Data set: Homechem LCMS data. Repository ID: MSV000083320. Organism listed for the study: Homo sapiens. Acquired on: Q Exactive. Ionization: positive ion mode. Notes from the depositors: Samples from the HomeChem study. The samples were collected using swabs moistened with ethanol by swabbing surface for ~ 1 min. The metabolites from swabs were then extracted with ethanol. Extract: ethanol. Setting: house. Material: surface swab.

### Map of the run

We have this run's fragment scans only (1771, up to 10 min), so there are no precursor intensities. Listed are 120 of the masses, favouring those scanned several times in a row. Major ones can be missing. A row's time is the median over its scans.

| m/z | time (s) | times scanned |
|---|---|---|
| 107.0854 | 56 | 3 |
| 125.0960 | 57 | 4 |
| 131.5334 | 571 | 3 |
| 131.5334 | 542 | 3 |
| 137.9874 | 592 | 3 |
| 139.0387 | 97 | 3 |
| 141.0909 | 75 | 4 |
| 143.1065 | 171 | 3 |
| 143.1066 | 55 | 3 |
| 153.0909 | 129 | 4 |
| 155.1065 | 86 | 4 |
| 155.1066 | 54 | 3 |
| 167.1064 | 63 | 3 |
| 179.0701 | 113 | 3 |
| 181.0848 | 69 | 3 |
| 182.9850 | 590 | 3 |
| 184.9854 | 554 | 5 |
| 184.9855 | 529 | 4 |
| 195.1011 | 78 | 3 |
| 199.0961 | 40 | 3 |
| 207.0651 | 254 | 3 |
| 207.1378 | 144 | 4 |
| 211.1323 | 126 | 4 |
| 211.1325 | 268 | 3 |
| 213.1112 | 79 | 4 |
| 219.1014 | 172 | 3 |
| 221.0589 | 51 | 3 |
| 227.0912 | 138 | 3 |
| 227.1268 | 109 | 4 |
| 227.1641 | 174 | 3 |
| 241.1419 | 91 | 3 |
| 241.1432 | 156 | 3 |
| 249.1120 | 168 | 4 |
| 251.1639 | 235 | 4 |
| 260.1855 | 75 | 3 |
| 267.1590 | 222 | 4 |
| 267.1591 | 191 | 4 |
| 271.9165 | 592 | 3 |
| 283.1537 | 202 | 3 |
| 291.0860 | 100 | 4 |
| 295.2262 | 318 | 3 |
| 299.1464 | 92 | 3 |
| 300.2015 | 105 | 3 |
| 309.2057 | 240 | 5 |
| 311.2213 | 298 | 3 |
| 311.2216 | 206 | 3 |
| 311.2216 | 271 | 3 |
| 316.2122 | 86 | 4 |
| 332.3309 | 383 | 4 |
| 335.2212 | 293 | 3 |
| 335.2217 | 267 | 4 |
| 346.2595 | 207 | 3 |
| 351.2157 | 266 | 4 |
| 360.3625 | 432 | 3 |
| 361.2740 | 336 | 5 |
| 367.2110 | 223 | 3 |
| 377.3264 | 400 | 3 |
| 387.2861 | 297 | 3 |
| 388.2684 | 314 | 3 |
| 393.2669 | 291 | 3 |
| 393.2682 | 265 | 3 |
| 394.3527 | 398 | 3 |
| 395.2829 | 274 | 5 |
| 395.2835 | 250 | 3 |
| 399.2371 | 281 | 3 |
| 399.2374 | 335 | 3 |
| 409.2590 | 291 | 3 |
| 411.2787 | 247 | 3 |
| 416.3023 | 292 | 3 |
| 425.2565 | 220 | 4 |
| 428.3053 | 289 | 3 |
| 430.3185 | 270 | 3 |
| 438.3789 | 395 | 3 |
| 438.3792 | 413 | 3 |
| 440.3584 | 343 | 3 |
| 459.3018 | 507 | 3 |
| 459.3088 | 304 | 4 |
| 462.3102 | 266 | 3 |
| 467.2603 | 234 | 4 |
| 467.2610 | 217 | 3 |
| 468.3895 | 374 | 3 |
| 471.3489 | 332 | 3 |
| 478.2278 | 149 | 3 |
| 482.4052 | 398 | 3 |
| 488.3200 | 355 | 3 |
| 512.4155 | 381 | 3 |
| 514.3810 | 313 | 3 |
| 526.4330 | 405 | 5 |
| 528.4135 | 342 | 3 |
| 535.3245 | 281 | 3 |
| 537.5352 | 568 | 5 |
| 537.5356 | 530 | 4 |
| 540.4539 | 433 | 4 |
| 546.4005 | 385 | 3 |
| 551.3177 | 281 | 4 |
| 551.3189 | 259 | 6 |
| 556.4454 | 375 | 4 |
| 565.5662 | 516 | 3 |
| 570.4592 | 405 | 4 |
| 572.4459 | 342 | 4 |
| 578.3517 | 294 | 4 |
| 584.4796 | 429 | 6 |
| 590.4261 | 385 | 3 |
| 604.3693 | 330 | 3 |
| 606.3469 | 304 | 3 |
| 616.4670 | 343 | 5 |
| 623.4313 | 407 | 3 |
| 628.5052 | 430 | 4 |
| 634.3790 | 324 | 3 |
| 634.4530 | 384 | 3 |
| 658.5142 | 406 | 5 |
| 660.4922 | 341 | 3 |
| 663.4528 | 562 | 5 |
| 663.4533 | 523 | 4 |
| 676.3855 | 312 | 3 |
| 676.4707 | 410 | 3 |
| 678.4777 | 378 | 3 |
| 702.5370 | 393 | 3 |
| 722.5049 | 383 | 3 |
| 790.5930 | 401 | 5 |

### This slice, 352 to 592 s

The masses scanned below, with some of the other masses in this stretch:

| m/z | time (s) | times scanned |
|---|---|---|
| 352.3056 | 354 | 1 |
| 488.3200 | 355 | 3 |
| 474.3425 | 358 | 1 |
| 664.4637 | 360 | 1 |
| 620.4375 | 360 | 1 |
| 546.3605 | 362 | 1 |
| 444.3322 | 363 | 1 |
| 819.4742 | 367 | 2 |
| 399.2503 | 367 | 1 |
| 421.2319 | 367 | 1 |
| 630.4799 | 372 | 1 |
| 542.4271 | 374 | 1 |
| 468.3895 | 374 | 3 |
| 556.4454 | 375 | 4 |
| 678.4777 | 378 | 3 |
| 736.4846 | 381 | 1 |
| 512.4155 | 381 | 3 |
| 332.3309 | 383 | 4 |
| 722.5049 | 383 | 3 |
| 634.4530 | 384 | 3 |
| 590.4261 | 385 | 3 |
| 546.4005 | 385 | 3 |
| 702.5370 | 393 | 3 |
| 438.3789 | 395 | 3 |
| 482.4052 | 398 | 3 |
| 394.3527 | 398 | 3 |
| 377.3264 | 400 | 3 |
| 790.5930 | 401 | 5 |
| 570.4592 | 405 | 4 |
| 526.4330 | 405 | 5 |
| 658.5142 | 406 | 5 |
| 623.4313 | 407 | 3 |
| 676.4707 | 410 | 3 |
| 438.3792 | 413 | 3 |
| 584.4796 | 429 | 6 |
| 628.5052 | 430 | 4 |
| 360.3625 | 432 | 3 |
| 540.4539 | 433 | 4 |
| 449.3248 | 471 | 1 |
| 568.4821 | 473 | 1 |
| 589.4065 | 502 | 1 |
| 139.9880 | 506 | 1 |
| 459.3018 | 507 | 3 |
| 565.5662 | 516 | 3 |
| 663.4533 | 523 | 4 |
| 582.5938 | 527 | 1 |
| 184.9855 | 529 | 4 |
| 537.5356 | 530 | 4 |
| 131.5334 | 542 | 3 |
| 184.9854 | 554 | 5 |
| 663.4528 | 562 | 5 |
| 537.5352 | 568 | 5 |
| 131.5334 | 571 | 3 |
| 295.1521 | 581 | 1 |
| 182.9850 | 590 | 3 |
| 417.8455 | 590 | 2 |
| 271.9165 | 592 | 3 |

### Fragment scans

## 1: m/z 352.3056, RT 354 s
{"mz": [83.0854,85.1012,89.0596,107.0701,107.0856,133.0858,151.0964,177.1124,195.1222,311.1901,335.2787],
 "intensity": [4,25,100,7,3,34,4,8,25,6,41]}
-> Ion C18H42NO5+, likely [M+NH4]+ of C18H38O5; structure open. (p = 0.98). Likely class: Organooxygen compounds.
Chance of each structure for C18H38O5 [M+NH4]+:
2-[2-[2-(2-decoxyethoxy)ethoxy]ethoxy]ethanol, CCCCCCCCCCOCCOCCOCCOCCO, p=0.37
2-[2-[2-[2-(8-methylnonoxy)ethoxy]ethoxy]ethoxy]ethanol, CC(C)CCCCCCCOCCOCCOCCOCCO, p=0.05
not listed, p=0.58
Peak assignments:
335.2787: C18H39O5+
195.1222: C8H19O5+
107.0701: C4H11O3+
85.1012: C6H13+

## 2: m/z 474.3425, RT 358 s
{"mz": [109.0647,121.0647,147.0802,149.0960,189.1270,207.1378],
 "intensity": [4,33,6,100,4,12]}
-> Precursor ion composition C25H48NO7+; no structure assigned.
Peak assignments:
207.1378: C13H19O2+
149.0960: C10H13O+
147.0802: C10H11O+
121.0647: C8H9O+

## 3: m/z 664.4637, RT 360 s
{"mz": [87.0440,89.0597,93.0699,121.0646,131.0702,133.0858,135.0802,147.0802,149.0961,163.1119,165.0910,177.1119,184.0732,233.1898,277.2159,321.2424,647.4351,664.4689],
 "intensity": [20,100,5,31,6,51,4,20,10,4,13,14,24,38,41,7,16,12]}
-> Ion C34H66NO11+, likely [M+NH4]+ of C34H62O11; structure open. (p = 0.97).
Chance of each structure for C34H62O11 [M+NH4]+:
Oxtoxynol-10, CC(C)(C)CC(C)(C)c1ccc(OCCOCCOCCOCCOCCOCCOCCOCCOCCOCCO)cc1, p=0.48
CCCCCCCCc1ccc(OCCOCCOCCOCCOCCOCCOCCOCCOCCOCCO)cc1, p=0.10
not listed, p=0.42
Peak assignments:
664.4689: precursor
647.4351: C34H63O11+
321.2424: C20H33O3+
277.2159: C18H29O2+
233.1898: C16H25O+
177.1119: C8H17O4+
165.0910: C10H13O2+
163.1119: C11H15O+
149.0961: C10H13O+
147.0802: C10H11O+
133.0858: C6H13O3+
131.0702: C6H11O3+
121.0646: C8H9O+
93.0699: C7H9+
89.0597: C4H9O2+
87.0440: C4H7O2+

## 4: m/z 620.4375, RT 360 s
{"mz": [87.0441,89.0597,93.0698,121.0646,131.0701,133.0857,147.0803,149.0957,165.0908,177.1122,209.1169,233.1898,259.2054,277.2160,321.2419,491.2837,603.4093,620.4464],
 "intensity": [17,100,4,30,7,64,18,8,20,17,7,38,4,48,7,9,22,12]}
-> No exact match. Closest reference: Nonoxynol-9, CCCCCCCCCc1ccc(OCCOCCOCCOCCOCCOCCOCCOCCOCCO)cc1 ([M+NH4]+ 634.4525), shifted by -14.0157 (-CH2). Likely C32H58O10, observed as [M+NH4]+. Suggests one CH2 fewer (demethylated form or lower homolog). The link is tentative.
Peak assignments:
603.4093: C32H59O10+
491.2837: C24H43O10+
321.2419: C20H33O3+
277.2160: C18H29O2+
259.2054: C18H27O+
233.1898: C16H25O+
209.1169: C12H17O3+
177.1122: C8H17O4+
165.0908: C10H13O2+
149.0957: C10H13O+
147.0803: C10H11O+
133.0857: C6H13O3+
131.0701: C6H11O3+
121.0646: C8H9O+
93.0698: C7H9+
89.0597: C4H9O2+
87.0441: C4H7O2+

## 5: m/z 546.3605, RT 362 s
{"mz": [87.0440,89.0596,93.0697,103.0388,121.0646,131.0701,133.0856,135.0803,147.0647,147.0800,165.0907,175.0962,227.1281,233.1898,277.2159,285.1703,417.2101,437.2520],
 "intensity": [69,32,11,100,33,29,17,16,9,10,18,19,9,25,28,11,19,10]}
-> Ion C28H52NO9+, likely [M+NH4]+ of C28H48O9; structure open. (p = 0.98). Likely class: Benzene and substituted derivatives.
Chance of each structure for C28H48O9 [M+NH4]+:
CC(C)(C)CC(C)(C)c1ccc(OCCOCCOCCOCCOCCOCCOCC(=O)O)cc1 (in silico), p=0.22
CCCCCCCCc1ccc(OCCOCCOCCOCCOCCOCCOCC(=O)O)cc1, p=0.06
not listed, p=0.72
Peak assignments:
417.2101: C20H33O9+
285.1703: C15H25O5+
277.2159: C18H29O2+
233.1898: C16H25O+
227.1281: C12H19O4+
175.0962: C8H15O4+
165.0907: C10H13O2+
147.0800: C10H11O+
147.0647: C6H11O4+
133.0856: C6H13O3+
131.0701: C6H11O3+
121.0646: C8H9O+
103.0388: C4H7O3+
93.0697: C7H9+
89.0596: C4H9O2+
87.0440: C4H7O2+

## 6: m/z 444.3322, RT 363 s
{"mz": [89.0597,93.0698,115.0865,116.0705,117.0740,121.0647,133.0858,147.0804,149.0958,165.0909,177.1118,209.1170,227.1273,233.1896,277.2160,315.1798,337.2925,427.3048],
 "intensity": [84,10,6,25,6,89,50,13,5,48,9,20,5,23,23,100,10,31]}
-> Ion formula C24H46NO6+; adduct and structure open. (p = 1.00). Likely class: Benzene and substituted derivatives.
Peak assignments:
427.3048: C24H43O6+
315.1798: C16H27O6+
233.1896: C16H25O+
227.1273: C12H19O4+
209.1170: C12H17O3+
165.0909: C10H13O2+
149.0958: C10H13O+
147.0804: C10H11O+
121.0647: C8H9O+
93.0698: C7H9+

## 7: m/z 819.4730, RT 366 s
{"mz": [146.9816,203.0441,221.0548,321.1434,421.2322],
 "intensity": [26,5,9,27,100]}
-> Ion formula C36H78NaO14P2+; adduct and structure open. (p = 0.99). Likely class: Organic phosphoric acids and derivatives.
Peak assignments:
421.2322: C18H39NaO7P+
321.1434: C12H27NaO6P+
221.0548: C6H15NaO5P+

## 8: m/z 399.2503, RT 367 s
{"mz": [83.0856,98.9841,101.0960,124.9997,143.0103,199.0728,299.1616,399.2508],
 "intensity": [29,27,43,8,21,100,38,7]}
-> [M+H]+, C18H39O7P, CCCCOCCOP(=O)(OCCOCCCC)OCCOCCCC, Tri(butoxyethyl)phosphate [level 2]. Compound class: Organic acids and derivatives / Organic phosphoric acids and derivatives.
Peak assignments:
399.2508: precursor
299.1616: C12H28O6P+
199.0728: C6H16O5P+
143.0103: C2H8O5P+
124.9997: C2H6O4P+
101.0960: C6H13O+
98.9841: H4O4P+
83.0856: C6H11+

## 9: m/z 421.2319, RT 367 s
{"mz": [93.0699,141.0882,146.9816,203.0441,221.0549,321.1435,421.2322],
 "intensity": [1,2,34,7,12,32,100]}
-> Comes out with scan 8, and the two masses fit one molecule, C18H39O7P, as [M+H]+ there and [M+Na]+ here. That would make the ion C18H39NaO7P+.
Peak assignments:
421.2322: precursor
321.1435: C12H27NaO6P+
221.0549: C6H15NaO5P+
203.0441: C6H13NaO4P+
146.9816: C2H5NaO4P+
141.0882: C6H14NaO2+

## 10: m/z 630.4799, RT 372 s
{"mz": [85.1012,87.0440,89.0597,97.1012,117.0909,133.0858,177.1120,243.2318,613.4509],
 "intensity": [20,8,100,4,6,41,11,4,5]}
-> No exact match. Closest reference: Polidocanol, CCCCCCCCCCCCOCCOCCOCCOCCOCCOCCOCCOCCOCCO ([M+NH4]+ 600.4681), shifted by +30.0106 (+CH2O). Ion C31H68NO11+, neutral C31H64O11. The scaffold is a hypothesis.
Peak assignments:
613.4509: C31H65O11+
243.2318: C15H31O2+
177.1120: C8H17O4+
133.0858: C6H13O3+
117.0909: C6H13O2+
97.1012: C7H13+
89.0597: C4H9O2+
87.0440: C4H7O2+
85.1012: C6H13+

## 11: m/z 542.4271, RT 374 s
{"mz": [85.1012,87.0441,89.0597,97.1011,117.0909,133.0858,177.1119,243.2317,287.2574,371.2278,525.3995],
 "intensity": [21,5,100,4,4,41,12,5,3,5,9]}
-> Ion C27H60NO9+, likely [M+NH4]+ of C27H56O9; structure open. (p = 0.96). Likely class: Organooxygen compounds.
Peak assignments:
525.3995: C27H57O9+
371.2278: C16H35O9+
243.2317: C15H31O2+
177.1119: C8H17O4+
133.0858: C6H13O3+
117.0909: C6H13O2+
89.0597: C4H9O2+
87.0441: C4H7O2+
85.1012: C6H13+

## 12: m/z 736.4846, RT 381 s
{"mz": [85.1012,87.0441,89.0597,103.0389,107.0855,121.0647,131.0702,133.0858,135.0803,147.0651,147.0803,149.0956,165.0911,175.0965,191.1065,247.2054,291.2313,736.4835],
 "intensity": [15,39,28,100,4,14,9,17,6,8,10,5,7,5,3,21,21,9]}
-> Ion C37H70NO13+, likely [M+NH4]+ of C37H66O13; structure open. (p = 0.97). Likely class: Phenol ethers.
Chance of each structure for C37H66O13 [M+NH4]+:
CCCCCCCCCc1ccc(OCCOCCOCCOCCOCCOCCOCCOCCOCCOCCOCC(=O)O)cc1, p=0.45
CCC(C)CCC(CC)c1ccc(OCCOCCOCCOCCOCCOCCOCCOCCOCCOCCOCC(=O)O)cc1, p=0.07
not listed, p=0.48
Peak assignments:
736.4835: precursor
291.2313: C19H31O2+
247.2054: C17H27O+
175.0965: C8H15O4+
165.0911: C10H13O2+
149.0956: C10H13O+
147.0803: C10H11O+
147.0651: C6H11O4+
133.0858: C6H13O3+
131.0702: C6H11O3+
121.0647: C8H9O+
103.0389: C4H7O3+
89.0597: C4H9O2+
87.0441: C4H7O2+
85.1012: C6H13+

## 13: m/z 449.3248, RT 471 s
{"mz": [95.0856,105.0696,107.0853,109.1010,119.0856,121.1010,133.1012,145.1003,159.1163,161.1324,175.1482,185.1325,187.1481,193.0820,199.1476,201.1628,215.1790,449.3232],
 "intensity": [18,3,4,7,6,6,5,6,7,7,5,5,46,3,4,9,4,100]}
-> Candidate ion formulas, none certain: C27H45O5+ 0.34. Low-mass fragments fit 161.1324 C12H17+, 159.1163 C12H15+, 133.1012 C10H13+, 119.0856 C9H11+, 109.1010 C8H13+, 107.0853 C8H11+, 105.0696 C8H9+, 95.0856 C7H11+.

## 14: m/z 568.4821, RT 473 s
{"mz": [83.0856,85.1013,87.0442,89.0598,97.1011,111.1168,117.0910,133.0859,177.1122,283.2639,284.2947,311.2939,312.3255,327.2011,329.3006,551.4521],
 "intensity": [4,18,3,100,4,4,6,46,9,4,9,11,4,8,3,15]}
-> Low-mass fragments fit 133.0859 C6H13O3+, 117.0910 C6H13O2+, 89.0598 C4H9O2+, 85.1013 C6H13+. Commonly read as 133.0859 (polyethylene glycol unit), 89.0598 (polyethylene glycol unit), though other structures fit.

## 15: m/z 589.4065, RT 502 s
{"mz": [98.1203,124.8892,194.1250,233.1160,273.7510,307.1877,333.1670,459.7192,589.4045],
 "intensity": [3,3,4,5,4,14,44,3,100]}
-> Ion formula probably C30H62KO8+. This ion alone may not settle the call. (p = 0.71).
Peak assignments:
589.4045: precursor
333.1670: C14H30KO6+

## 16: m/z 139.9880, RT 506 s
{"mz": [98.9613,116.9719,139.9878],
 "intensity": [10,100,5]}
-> Likely inorganic or metal-containing ion. This scan alone may not settle the call. (p = 0.78)

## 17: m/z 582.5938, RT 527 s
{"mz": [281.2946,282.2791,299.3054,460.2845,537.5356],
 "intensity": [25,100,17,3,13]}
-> [M+NH4]+ of C36H72N2O2; a weak lead is N-[2-(hexadecanoylamino)ethyl]octadecanamide, CCCCCCCCCCCCCCCCCC(=O)NCCNC(=O)CCCCCCCCCCCCCCC or something close to it. (p = 0.65).
Peak assignments:
537.5356: C34H69N2O2+
299.3054: C18H39N2O+
282.2791: C18H36NO+
281.2946: C18H37N2+

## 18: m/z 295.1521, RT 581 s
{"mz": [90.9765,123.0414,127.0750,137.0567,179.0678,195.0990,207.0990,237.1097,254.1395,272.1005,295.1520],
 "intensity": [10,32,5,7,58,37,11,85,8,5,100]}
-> Ion C14H24NaO5+, likely [M+Na]+ of C14H24O5; structure open. (p = 0.82).
Chance of each structure for C14H24O5 [M+Na]+:
CC(CC1COC(C)(C)O1)C1OC(C)(C)OC1C=O, p=0.10
CC=CC1OC(C)(C)OC1C(O)C1COC(C)(C)O1, p=0.05
not listed, p=0.85
Peak assignments:
295.1520: precursor
237.1097: C11H18NaO4+
207.0990: C10H16NaO3+
195.0990: C9H16NaO3+
179.0678: C8H12NaO3+
137.0567: C6H10NaO2+
127.0750: C7H11O2+
123.0414: C5H8NaO2+

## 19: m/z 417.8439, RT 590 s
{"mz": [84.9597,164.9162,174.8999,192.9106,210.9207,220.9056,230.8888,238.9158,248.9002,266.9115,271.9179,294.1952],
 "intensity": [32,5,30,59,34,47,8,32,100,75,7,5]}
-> Likely inorganic or metal-containing ion. (p = 0.80)

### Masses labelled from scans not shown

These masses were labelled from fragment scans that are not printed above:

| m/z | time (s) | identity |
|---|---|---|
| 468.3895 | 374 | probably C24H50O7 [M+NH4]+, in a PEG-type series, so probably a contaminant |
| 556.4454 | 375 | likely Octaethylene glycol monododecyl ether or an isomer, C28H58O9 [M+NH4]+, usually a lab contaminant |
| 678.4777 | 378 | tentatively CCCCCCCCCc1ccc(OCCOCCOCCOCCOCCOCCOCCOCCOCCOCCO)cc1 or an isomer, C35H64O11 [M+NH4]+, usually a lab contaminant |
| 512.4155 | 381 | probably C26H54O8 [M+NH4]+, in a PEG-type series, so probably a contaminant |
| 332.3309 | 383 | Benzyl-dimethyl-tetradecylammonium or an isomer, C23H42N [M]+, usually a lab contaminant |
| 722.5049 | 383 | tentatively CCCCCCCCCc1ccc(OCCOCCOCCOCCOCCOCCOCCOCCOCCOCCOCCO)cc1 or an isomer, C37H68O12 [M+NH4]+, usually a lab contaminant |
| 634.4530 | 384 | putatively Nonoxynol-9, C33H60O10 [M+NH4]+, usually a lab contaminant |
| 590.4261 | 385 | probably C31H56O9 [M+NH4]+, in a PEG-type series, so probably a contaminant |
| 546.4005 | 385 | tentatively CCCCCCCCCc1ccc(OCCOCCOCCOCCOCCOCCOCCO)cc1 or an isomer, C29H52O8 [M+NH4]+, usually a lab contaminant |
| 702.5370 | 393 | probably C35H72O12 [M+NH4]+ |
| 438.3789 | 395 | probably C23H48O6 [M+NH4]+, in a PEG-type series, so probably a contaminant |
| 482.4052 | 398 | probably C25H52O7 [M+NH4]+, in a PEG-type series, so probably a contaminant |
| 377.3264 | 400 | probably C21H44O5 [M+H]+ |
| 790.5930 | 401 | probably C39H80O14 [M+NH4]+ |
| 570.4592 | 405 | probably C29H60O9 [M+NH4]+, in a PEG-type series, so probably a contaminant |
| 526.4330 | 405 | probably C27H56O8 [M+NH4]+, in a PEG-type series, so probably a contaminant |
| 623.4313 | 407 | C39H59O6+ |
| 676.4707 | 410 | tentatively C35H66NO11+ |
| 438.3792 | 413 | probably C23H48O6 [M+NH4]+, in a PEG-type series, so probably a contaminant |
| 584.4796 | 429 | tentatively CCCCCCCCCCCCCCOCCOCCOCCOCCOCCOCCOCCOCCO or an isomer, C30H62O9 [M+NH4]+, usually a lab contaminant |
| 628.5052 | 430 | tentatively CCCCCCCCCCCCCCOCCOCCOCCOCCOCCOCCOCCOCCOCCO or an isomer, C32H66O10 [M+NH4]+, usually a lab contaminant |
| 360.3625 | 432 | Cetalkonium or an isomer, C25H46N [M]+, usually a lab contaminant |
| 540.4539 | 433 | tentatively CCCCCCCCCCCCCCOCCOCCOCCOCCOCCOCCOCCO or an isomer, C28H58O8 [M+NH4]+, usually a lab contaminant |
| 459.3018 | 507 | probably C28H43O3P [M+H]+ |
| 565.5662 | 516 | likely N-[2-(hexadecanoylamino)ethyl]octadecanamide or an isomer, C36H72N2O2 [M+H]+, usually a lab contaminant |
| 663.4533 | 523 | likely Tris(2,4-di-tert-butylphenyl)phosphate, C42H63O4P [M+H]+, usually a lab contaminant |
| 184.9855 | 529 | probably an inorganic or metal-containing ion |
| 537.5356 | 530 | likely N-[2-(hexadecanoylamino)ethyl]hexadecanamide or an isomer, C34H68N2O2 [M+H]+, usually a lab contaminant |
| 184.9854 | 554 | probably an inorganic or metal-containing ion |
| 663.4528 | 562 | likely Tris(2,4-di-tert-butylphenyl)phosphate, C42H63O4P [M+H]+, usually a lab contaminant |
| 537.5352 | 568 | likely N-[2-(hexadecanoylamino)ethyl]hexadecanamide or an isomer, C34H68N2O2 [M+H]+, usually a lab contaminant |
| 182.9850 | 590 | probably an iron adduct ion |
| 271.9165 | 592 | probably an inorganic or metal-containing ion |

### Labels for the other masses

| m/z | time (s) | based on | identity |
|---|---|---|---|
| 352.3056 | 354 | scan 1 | probably C18H38O5 [M+NH4]+ |
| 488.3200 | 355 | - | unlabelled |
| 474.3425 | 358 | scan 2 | C25H48NO7+ |
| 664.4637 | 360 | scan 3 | probably C34H62O11 [M+NH4]+, in a PEG-type series, so probably a contaminant |
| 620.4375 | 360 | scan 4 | probably C32H58O10 [M+NH4]+, in a PEG-type series, so probably a contaminant |
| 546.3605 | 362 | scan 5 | probably C28H48O9 [M+NH4]+ |
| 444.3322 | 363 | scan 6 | C24H46NO6+ |
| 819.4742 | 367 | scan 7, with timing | probably [2M+Na]+ of the molecule that gives 399.2503 (putatively Tri(butoxyethyl)phosphate), usually a lab contaminant |
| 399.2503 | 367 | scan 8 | putatively Tri(butoxyethyl)phosphate, C18H39O7P [M+H]+, usually a lab contaminant |
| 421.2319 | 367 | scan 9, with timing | probably [M+Na]+ of the molecule that gives 399.2503 (putatively Tri(butoxyethyl)phosphate), usually a lab contaminant |
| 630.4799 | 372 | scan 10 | probably C31H64O11 [M+NH4]+ |
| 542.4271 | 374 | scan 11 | probably C27H56O9 [M+NH4]+ |
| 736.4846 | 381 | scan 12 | probably C37H66O13 [M+NH4]+, in a PEG-type series, so probably a contaminant |
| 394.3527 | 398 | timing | probably [M+NH4]+ of the molecule that gives 377.3264 (C21H44O5) |
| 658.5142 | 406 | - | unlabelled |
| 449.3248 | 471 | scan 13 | unlabelled |
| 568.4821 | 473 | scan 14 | unlabelled |
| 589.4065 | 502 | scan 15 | tentatively C30H62KO8+ |
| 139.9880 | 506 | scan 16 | probably an inorganic or metal-containing ion |
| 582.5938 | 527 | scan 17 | tentatively N-[2-(hexadecanoylamino)ethyl]octadecanamide or an isomer, C36H72N2O2 [M+NH4]+, usually a lab contaminant |
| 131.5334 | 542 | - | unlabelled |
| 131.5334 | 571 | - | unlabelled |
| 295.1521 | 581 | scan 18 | probably C14H24O5 [M+Na]+ |
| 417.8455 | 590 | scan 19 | probably an inorganic or metal-containing ion |

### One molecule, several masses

- At 367 s, 3 masses probably come from one molecule, putatively Tri(butoxyethyl)phosphate (C18H39O7P), usually a lab contaminant: 399.2503 [M+H]+, 421.2319 [M+Na]+ and 819.4742 [2M+Na]+.
- At 400 s, 2 masses probably come from one molecule, C21H44O5: 377.3264 [M+H]+ and 394.3527 [M+NH4]+.